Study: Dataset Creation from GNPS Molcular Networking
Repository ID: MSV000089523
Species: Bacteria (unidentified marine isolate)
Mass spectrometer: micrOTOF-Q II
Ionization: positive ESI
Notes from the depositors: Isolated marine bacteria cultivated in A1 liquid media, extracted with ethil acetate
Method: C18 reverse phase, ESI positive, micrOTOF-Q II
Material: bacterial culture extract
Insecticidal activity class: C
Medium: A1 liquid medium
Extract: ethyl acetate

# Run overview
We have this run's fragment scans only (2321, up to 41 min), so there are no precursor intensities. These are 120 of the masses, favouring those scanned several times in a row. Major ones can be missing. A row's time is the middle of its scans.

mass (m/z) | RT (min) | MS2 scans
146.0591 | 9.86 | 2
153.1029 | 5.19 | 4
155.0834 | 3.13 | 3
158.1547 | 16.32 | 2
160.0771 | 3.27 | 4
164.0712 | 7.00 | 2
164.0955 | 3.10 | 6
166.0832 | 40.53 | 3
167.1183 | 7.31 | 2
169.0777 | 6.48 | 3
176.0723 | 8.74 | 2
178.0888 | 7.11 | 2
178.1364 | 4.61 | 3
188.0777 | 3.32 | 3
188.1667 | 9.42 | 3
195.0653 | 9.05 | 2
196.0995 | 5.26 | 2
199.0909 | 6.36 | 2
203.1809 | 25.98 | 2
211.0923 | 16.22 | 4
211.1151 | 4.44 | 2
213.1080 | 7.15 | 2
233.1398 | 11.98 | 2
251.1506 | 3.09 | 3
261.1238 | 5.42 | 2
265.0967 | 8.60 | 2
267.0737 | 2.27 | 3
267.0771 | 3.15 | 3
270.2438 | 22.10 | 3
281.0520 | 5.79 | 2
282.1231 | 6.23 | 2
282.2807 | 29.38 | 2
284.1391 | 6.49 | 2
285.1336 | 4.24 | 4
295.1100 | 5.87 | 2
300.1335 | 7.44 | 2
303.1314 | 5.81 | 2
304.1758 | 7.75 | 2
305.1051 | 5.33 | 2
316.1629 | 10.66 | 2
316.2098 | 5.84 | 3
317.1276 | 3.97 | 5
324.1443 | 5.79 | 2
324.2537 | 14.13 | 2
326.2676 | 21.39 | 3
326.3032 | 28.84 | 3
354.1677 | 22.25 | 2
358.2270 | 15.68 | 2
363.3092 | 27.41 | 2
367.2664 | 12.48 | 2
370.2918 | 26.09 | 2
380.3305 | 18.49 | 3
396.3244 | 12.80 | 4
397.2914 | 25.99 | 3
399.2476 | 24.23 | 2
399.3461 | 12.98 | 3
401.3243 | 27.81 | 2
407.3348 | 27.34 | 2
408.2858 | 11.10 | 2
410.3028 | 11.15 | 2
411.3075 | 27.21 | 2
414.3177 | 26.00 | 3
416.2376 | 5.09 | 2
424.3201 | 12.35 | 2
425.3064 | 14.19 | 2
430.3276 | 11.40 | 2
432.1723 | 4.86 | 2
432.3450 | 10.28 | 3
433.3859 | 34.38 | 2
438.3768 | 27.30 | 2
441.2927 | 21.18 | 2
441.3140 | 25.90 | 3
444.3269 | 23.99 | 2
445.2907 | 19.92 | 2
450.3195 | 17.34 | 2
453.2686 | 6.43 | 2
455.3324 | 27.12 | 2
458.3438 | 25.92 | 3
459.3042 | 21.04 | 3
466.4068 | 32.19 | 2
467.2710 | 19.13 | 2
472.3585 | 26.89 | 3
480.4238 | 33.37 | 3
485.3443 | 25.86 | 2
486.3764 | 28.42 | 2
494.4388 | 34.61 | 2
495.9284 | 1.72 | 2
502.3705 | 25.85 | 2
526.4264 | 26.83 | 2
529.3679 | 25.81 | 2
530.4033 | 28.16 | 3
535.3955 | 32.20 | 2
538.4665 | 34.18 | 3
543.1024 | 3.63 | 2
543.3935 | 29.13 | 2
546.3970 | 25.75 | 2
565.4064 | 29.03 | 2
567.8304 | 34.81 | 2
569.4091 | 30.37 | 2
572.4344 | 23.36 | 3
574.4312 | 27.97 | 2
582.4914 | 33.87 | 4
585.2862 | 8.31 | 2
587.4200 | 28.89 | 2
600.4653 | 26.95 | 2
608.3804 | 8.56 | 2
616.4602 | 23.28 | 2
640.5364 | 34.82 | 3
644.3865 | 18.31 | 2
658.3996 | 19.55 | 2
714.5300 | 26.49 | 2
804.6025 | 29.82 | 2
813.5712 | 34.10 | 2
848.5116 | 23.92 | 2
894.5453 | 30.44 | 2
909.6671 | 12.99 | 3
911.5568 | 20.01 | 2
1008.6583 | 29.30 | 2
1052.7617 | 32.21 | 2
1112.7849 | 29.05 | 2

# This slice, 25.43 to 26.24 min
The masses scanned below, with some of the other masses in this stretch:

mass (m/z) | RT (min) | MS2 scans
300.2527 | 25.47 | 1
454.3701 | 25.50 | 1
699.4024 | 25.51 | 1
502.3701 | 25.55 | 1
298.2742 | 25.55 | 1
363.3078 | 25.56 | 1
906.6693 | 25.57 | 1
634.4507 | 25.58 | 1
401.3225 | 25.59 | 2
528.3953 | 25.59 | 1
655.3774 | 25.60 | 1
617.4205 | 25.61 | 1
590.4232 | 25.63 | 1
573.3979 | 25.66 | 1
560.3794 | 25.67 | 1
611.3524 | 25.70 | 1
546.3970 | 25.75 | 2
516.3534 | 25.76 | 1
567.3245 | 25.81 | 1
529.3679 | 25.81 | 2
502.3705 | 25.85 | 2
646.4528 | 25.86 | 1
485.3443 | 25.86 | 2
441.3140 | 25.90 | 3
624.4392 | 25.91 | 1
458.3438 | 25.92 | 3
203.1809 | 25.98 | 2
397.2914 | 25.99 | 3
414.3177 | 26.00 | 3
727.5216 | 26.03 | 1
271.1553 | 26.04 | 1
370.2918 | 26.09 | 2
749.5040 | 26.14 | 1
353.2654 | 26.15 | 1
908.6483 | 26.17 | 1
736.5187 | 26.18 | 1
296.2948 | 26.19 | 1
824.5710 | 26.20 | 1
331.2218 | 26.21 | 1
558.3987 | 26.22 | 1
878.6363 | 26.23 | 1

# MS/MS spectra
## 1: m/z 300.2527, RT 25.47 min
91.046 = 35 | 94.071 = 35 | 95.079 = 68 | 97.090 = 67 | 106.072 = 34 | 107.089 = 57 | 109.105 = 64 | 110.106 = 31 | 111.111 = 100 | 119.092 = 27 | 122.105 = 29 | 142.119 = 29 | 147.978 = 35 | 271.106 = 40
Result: Ion formula probably C17H34NO3+. Much of the strong signal is not assigned to this ion.

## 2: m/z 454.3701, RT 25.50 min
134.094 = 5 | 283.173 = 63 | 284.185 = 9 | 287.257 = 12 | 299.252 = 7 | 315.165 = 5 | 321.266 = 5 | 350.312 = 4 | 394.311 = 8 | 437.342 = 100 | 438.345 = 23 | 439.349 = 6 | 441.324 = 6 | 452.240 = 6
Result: Mass differences fit NH3 to 437.342.

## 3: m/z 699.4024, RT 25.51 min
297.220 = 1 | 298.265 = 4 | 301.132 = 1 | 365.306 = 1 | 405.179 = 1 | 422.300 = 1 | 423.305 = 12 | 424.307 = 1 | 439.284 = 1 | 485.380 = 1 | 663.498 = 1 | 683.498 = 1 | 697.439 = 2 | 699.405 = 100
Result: Ion formula probably C38H60NaO10+. A better scan would help confirm this.

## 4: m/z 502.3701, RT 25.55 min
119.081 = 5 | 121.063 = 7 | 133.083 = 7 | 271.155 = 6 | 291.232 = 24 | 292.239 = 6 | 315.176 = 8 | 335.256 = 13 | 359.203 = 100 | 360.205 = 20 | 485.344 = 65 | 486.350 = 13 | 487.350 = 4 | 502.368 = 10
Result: Fragment formulas: 485.344 C27H49O7+, 359.203 C18H31O7+, 315.176 C16H27O6+, 121.063 C8H9O+. Ion C27H52NO7+, likely [M+NH4]+ of C27H48O7; structure open.
Possible structures for C27H48O7 [M+NH4]+ (probability):
- CCCCCCC(C)(C)c1ccc(OCCOCCOCCOCCOCCOCCO)cc1, p=16%
- CCCCCCCCCc1ccc(OCCOCCOCCOCCOCCOCCO)cc1, p=4%
- not listed, p=80%

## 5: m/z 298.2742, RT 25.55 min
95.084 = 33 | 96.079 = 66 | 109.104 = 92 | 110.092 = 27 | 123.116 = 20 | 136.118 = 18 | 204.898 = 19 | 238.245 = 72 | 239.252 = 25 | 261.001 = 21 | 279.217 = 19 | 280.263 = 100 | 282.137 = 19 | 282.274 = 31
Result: Assigned product ions: 280.263 C18H34NO+, 123.116 C9H15+, 96.079 C6H10N+, 95.084 C7H11+. Composition C18H36NO2+; not identified further. Much of the strong signal is not assigned to this ion.

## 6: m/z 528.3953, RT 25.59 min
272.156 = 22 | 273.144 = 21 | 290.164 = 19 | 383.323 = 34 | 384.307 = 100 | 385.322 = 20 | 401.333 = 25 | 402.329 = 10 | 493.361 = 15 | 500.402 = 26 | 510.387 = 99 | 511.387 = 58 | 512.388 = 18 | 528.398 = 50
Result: Ion C28H54N3O6+, likely [M+H]+ of C28H53N3O6; structure open.

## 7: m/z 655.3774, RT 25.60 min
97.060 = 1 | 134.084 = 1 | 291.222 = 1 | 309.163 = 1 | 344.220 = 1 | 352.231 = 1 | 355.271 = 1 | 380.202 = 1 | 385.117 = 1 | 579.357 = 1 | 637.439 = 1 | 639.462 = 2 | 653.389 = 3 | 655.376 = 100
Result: Ion formula probably C33H60KO10+. Another ion of the same compound would help confirm this.

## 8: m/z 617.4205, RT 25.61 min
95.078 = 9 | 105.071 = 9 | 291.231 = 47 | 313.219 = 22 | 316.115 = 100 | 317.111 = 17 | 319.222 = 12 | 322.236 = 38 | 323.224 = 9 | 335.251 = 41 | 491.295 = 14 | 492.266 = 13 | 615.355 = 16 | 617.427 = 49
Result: Ion C33H61O10+, likely [M+H]+ of C33H60O10; structure open. A better scan would help confirm this.
Possible structures for C33H60O10 [M+H]+ (probability):
- Nonoxynol-9, CCCCCCCCCc1ccc(OCCOCCOCCOCCOCCOCCOCCOCCOCCO)cc1, p=19%
- CCC(C)CC(C)(CC)c1ccc(OCCOCCOCCOCCOCCOCCOCCOCCOCCO)cc1, p=4%
- CCCCCCCCCc1ccccc1OCCOCCOCCOCCOCCOCCOCCOCCOCCO, p=4%
- CCC(C)CCC(CC)c1ccc(OCCOCCOCCOCCOCCOCCOCCOCCOCCO)cc1, p=3%
- CCCCCCC(C)(C)c1ccc(OCCOCCOCCOCCOCCOCCOCCOCCOCCO)cc1, p=3%
- not listed, p=67%

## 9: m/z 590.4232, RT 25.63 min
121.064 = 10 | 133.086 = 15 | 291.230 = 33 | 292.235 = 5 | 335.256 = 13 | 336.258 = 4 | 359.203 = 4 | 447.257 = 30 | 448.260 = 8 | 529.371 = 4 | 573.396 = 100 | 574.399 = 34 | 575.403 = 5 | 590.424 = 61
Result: Ion formula probably C31H60NO9+.
Possible structures for C31H56O9 [M+NH4]+ (probability):
- CCCCCCCCCc1ccc(OCCOCCOCCOCCOCCOCCOCCOCCO)cc1, p=13%
- CCCCCCC(C)(C)c1ccc(OCCOCCOCCOCCOCCOCCOCCOCCO)cc1, p=7%
- not listed, p=80%

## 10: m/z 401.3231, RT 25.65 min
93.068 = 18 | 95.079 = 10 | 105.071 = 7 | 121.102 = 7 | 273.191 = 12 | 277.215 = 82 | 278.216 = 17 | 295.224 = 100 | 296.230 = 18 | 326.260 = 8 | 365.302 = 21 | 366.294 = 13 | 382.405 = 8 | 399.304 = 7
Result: Mass differences fit 2 H2O to 365.302. Small ions: 121.102 C9H13+.

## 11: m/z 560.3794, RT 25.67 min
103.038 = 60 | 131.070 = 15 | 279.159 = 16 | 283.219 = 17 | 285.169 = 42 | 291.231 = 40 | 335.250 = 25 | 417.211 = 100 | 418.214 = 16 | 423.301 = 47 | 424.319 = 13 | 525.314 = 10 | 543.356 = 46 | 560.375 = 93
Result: Small ions: 103.038 C4H7O3+.

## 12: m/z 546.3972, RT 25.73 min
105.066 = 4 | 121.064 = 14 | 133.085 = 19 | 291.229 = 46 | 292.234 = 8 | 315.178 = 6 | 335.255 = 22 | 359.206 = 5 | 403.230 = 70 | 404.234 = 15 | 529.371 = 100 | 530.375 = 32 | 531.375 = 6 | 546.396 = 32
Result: Fragments: 529.371 C29H53O8+, 403.230 C20H35O8+. Ion C29H56NO8+, likely [M+NH4]+ of C29H52O8; structure open. Class: Benzene and substituted derivatives.
Possible structures for C29H52O8 [M+NH4]+ (probability):
- CCCCCCC(C)(C)c1ccc(OCCOCCOCCOCCOCCOCCOCCO)cc1, p=8%
- CCCCCCCCCc1ccc(OCCOCCOCCOCCOCCOCCOCCO)cc1, p=5%
- not listed, p=87%

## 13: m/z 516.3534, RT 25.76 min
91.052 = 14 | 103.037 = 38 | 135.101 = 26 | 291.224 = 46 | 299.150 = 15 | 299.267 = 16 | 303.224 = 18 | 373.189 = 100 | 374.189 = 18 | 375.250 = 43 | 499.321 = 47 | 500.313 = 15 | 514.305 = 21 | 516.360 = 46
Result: Mass differences fit NH3 to 499.321. Small ions: 103.037 C4H7O3+.

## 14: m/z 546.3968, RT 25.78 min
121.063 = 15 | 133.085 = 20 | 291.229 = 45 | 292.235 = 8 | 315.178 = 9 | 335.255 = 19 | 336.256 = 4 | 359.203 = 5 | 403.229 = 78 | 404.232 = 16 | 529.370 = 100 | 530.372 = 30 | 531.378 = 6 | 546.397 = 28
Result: Assigned ions: 529.370 C29H53O8+, 403.229 C20H35O8+, 291.229 C19H31O2+. Ion C29H56NO8+, likely [M+NH4]+ of C29H52O8; structure open. Class: Benzene and substituted derivatives.
Possible structures for C29H52O8 [M+NH4]+ (probability):
- CCCCCCC(C)(C)c1ccc(OCCOCCOCCOCCOCCOCCOCCO)cc1, p=8%
- CCCCCCCCCc1ccc(OCCOCCOCCOCCOCCOCCOCCO)cc1, p=5%
- not listed, p=87%

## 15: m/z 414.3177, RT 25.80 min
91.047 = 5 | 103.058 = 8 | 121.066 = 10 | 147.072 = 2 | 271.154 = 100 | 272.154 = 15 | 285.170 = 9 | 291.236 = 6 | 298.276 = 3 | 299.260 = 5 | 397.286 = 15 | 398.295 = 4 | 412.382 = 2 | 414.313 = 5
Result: Tentatively CCCCCCC(C)(C)c1ccc(OCCOCCOCCOCCO)cc1 or a related isomer (C23H40O5, [M+NH4]+).
Possible structures for C23H40O5 [M+NH4]+ (probability):
- CCCCCCC(C)(C)c1ccc(OCCOCCOCCOCCO)cc1, p=41%
- not listed, p=59%

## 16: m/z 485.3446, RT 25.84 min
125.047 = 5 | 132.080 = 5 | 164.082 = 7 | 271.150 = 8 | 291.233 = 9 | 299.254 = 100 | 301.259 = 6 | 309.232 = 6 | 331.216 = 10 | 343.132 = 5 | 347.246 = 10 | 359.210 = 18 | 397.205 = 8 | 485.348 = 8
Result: Ion formula probably C27H49O7+. Another ion of the same compound would help confirm this.

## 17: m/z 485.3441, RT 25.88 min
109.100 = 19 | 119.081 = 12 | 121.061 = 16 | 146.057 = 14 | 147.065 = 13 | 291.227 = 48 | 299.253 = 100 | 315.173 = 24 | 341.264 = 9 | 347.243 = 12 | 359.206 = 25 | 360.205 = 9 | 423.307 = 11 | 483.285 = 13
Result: Ion formula probably C27H49O7+. Another ion of the same compound would help confirm this. Much of the strong signal is not assigned to this ion.

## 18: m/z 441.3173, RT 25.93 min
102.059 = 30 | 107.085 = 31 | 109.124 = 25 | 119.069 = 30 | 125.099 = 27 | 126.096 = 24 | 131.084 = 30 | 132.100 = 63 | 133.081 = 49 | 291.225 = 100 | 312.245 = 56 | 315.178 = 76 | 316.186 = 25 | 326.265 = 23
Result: Ion formula probably C25H45O6+. Another ion of the same compound would help confirm this. Much of the strong signal is not assigned to this ion.

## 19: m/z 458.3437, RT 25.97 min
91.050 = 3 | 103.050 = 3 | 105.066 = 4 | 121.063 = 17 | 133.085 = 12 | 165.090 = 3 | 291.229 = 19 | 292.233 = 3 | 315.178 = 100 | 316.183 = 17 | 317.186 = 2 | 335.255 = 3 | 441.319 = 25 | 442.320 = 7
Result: Assigned product ions: 441.319 C25H45O6+, 315.178 C16H27O6+. Ion C25H48NO6+, likely [M+NH4]+ of C25H44O6; structure open.
Possible structures for C25H44O6 [M+NH4]+ (probability):
- CCCCCCC(C)(C)c1ccc(OCCOCCOCCOCCOCCO)cc1, p=26%
- CCCCCCCCCc1ccc(OCCOCCOCCOCCOCCO)cc1, p=11%
- CCCCCC(C)(CC)c1ccc(OCCOCCOCCOCCOCCO)cc1, p=4%
- not listed, p=59%

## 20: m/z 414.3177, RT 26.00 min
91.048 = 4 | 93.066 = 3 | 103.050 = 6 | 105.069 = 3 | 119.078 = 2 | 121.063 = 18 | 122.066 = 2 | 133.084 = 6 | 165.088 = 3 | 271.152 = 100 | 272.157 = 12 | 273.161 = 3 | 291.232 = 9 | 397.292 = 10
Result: Tentatively CCCCCCC(C)(C)c1ccc(OCCOCCOCCOCCO)cc1 or a related isomer (C23H40O5, [M+NH4]+).
Possible structures for C23H40O5 [M+NH4]+ (probability):
- CCCCCCC(C)(C)c1ccc(OCCOCCOCCOCCO)cc1, p=41%
- not listed, p=59%

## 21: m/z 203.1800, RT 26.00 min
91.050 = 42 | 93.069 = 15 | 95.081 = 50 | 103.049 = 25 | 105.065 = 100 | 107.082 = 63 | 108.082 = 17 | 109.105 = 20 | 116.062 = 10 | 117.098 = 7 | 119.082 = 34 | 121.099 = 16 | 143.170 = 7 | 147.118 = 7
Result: Ion formula probably C15H23+. The call may need more than this one scan. Much of the strong signal is not assigned to this ion.

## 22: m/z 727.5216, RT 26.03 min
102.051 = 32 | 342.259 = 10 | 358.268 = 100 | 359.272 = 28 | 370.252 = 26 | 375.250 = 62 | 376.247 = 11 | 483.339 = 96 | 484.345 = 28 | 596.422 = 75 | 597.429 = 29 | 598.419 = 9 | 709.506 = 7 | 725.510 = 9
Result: Ion formula probably C38H71N4O9+.
Possible structures for C38H70N4O9 [M+H]+ (probability):
- Gageotetrin B, CCC(C)CCCCCCCC(O)CC(=O)NC(CCC(=O)OC)C(=O)NC(CC(C)C)C(=O)NC(CC(C)C)C(=O)NC(CC(C)C)C(=O)O, p=29%
- Gageopeptide D, CCC(C)CC(C)CCCCCC(O)CC(=O)NC(CC(C)C)C(=O)NC(CCC(=O)O)C(=O)NC(CC(C)C)C(=O)NC(CC(C)C)C(=O)O, p=21%
- not listed, p=50%

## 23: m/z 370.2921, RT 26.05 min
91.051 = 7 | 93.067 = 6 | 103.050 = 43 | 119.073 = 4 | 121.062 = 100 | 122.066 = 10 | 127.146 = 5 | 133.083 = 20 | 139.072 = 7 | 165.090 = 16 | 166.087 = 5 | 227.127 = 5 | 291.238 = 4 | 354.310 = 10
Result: Ion formula probably C21H40NO4+. The call may need more than this one scan. Much of the strong signal is not assigned to this ion.

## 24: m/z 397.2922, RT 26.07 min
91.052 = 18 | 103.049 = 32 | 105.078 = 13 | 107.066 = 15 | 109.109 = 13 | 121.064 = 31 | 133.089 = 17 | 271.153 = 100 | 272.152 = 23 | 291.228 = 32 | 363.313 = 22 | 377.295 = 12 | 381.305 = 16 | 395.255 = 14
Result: This mass peaks at the same time as that of scan 15, and together they fit one molecule, C23H40O5, as [M+NH4]+ there and [M+H]+ here. That would make the ion C23H41O5+.

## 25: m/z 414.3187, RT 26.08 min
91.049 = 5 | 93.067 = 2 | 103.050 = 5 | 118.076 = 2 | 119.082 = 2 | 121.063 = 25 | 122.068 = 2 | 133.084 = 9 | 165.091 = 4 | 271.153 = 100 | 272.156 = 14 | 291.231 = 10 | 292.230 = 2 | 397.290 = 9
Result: Tentatively CCCCCCC(C)(C)c1ccc(OCCOCCOCCOCCO)cc1 or a related isomer (C23H40O5, [M+NH4]+).
Possible structures for C23H40O5 [M+NH4]+ (probability):
- CCCCCCC(C)(C)c1ccc(OCCOCCOCCOCCO)cc1, p=41%
- not listed, p=59%

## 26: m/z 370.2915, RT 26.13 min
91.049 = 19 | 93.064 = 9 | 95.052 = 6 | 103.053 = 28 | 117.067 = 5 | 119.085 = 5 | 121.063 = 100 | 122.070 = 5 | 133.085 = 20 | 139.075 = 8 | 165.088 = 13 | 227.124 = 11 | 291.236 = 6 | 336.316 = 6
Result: Ion C21H40NO4+, likely [M+NH4]+ of C21H36O4; structure open.
Possible structures for C21H36O4 [M+NH4]+ (probability):
- CCCCCCC(C)(C)c1ccc(OCCOCCOCCO)cc1, p=16%
- not listed, p=84%

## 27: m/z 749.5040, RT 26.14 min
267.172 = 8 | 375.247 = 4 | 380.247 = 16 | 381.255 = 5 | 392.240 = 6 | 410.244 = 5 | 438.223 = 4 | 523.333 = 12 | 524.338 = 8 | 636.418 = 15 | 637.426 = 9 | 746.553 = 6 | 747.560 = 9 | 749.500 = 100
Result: Ion formula probably C38H70N4NaO9+.
Possible structures for C38H70N4O9 [M+Na]+ (probability):
- Gageotetrin B, CCC(C)CCCCCCCC(O)CC(=O)NC(CCC(=O)OC)C(=O)NC(CC(C)C)C(=O)NC(CC(C)C)C(=O)NC(CC(C)C)C(=O)O, p=38%
- Gageopeptide D, CCC(C)CC(C)CCCCCC(O)CC(=O)NC(CC(C)C)C(=O)NC(CCC(=O)O)C(=O)NC(CC(C)C)C(=O)NC(CC(C)C)C(=O)O, p=4%
- not listed, p=58%

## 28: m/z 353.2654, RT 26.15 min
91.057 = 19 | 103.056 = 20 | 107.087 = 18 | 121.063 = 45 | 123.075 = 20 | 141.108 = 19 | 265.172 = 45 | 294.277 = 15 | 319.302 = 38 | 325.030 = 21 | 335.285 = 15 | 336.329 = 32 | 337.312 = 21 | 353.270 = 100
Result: Comes out with scan 26, and together they fit one molecule, C21H36O4, as [M+NH4]+ there and [M+H]+ here. That would make the ion C21H37O4+.

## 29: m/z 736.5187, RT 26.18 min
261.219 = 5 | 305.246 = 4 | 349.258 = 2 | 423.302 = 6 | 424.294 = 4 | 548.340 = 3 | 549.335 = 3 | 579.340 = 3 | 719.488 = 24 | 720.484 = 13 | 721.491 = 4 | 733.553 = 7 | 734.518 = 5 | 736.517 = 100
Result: Candidate ion formulas, none certain: C40H70N3O9+ 0.09. Mass differences fit NH3 to 719.488.

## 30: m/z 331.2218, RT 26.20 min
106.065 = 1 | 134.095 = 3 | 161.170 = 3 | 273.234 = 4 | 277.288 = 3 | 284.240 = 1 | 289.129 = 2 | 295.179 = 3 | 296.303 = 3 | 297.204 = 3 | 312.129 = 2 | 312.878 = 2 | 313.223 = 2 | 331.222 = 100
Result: Ion formula probably C19H32NaO3+. Another ion of the same compound would help confirm this.

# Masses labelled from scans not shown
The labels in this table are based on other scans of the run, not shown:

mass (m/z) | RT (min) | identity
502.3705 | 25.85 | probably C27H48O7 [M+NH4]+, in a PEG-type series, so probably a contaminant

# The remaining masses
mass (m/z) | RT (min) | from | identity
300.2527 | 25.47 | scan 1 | tentatively C17H34NO3+ (the spectrum may be mixed)
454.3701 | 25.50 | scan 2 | no label
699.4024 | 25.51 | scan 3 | tentatively C38H60NaO10+
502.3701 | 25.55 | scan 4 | probably C27H48O7 [M+NH4]+, in a PEG-type series, so probably a contaminant
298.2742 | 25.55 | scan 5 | probably C18H36NO2+ (the spectrum may be mixed)
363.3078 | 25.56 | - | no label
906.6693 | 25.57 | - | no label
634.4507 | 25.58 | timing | probably [M+NH4]+ of the molecule that gives 617.4205 (C33H60O10)
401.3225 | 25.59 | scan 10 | no label
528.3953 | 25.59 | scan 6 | probably C28H53N3O6 [M+H]+
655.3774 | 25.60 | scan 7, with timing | probably [M+K]+ of the molecule that gives 617.4205 (C33H60O10)
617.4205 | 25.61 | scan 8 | probably C33H60O10 [M+H]+
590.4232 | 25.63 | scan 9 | tentatively C31H60NO9+, in a PEG-type series, so probably a contaminant
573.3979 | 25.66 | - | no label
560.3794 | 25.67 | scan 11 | no label
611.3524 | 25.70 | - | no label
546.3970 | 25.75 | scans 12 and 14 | probably C29H52O8 [M+NH4]+, in a PEG-type series, so probably a contaminant
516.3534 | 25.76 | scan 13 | no label
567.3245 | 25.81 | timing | probably [M+K]+ of the molecule that gives 546.3970 (C29H52O8), in a PEG-type series, so probably a contaminant
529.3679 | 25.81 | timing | probably [M+H]+ of the molecule that gives 546.3970 (C29H52O8), in a PEG-type series, so probably a contaminant
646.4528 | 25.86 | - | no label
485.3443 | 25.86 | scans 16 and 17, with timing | probably [M+H]+ of the molecule that gives 502.3705 (C27H48O7), in a PEG-type series, so probably a contaminant
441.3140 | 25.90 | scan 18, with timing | probably [M+H]+ of the molecule that gives 458.3438 (C25H44O6), in a PEG-type series, so probably a contaminant
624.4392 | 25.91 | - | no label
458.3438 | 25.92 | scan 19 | probably C25H44O6 [M+NH4]+, in a PEG-type series, so probably a contaminant
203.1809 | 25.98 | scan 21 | tentatively C15H23+ (the spectrum may be mixed)
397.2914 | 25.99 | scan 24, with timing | probably [M+H]+ of the molecule that gives 414.3177 (tentatively CCCCCCC(C)(C)c1ccc(OCCOCCOCCOCCO)cc1 or an isomer), usually a lab contaminant
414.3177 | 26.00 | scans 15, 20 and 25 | tentatively CCCCCCC(C)(C)c1ccc(OCCOCCOCCOCCO)cc1 or an isomer, C23H40O5 [M+NH4]+, usually a lab contaminant
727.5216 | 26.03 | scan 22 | tentatively C38H71N4O9+
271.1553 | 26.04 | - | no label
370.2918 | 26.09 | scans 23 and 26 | probably C21H36O4 [M+NH4]+, in a PEG-type series, so probably a contaminant
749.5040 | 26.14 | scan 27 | tentatively C38H70N4NaO9+
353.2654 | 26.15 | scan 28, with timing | probably [M+H]+ of the molecule that gives 370.2918 (C21H36O4), in a PEG-type series, so probably a contaminant
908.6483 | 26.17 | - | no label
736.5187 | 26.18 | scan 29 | no label
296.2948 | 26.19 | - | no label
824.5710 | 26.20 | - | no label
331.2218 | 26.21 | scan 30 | tentatively C19H32NaO3+
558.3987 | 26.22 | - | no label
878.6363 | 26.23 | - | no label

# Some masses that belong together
- At 25.61 min, 3 masses probably come from one molecule, C33H60O10: 617.4205 [M+H]+, 634.4507 [M+NH4]+ and 655.3774 [M+K]+.
- At 25.75 min, 3 masses probably come from one molecule, C29H52O8, in a PEG-type series, so probably a contaminant: 546.3970 [M+NH4]+, 529.3679 [M+H]+ and 567.3245 [M+K]+.
- At 25.85 min, 2 masses probably come from one molecule, C27H48O7, in a PEG-type series, so probably a contaminant: 502.3705 [M+NH4]+ and 485.3443 [M+H]+.
- At 25.92 min, 2 masses probably come from one molecule, C25H44O6, in a PEG-type series, so probably a contaminant: 458.3438 [M+NH4]+ and 441.3140 [M+H]+.
- At 26.00 min, 2 masses probably come from one molecule, tentatively CCCCCCC(C)(C)c1ccc(OCCOCCOCCOCCO)cc1 or an isomer (C23H40O5), usually a lab contaminant: 414.3177 [M+NH4]+ and 397.2914 [M+H]+.
- At 26.09 min, 2 masses probably come from one molecule, C21H36O4, in a PEG-type series, so probably a contaminant: 370.2918 [M+NH4]+ and 353.2654 [M+H]+.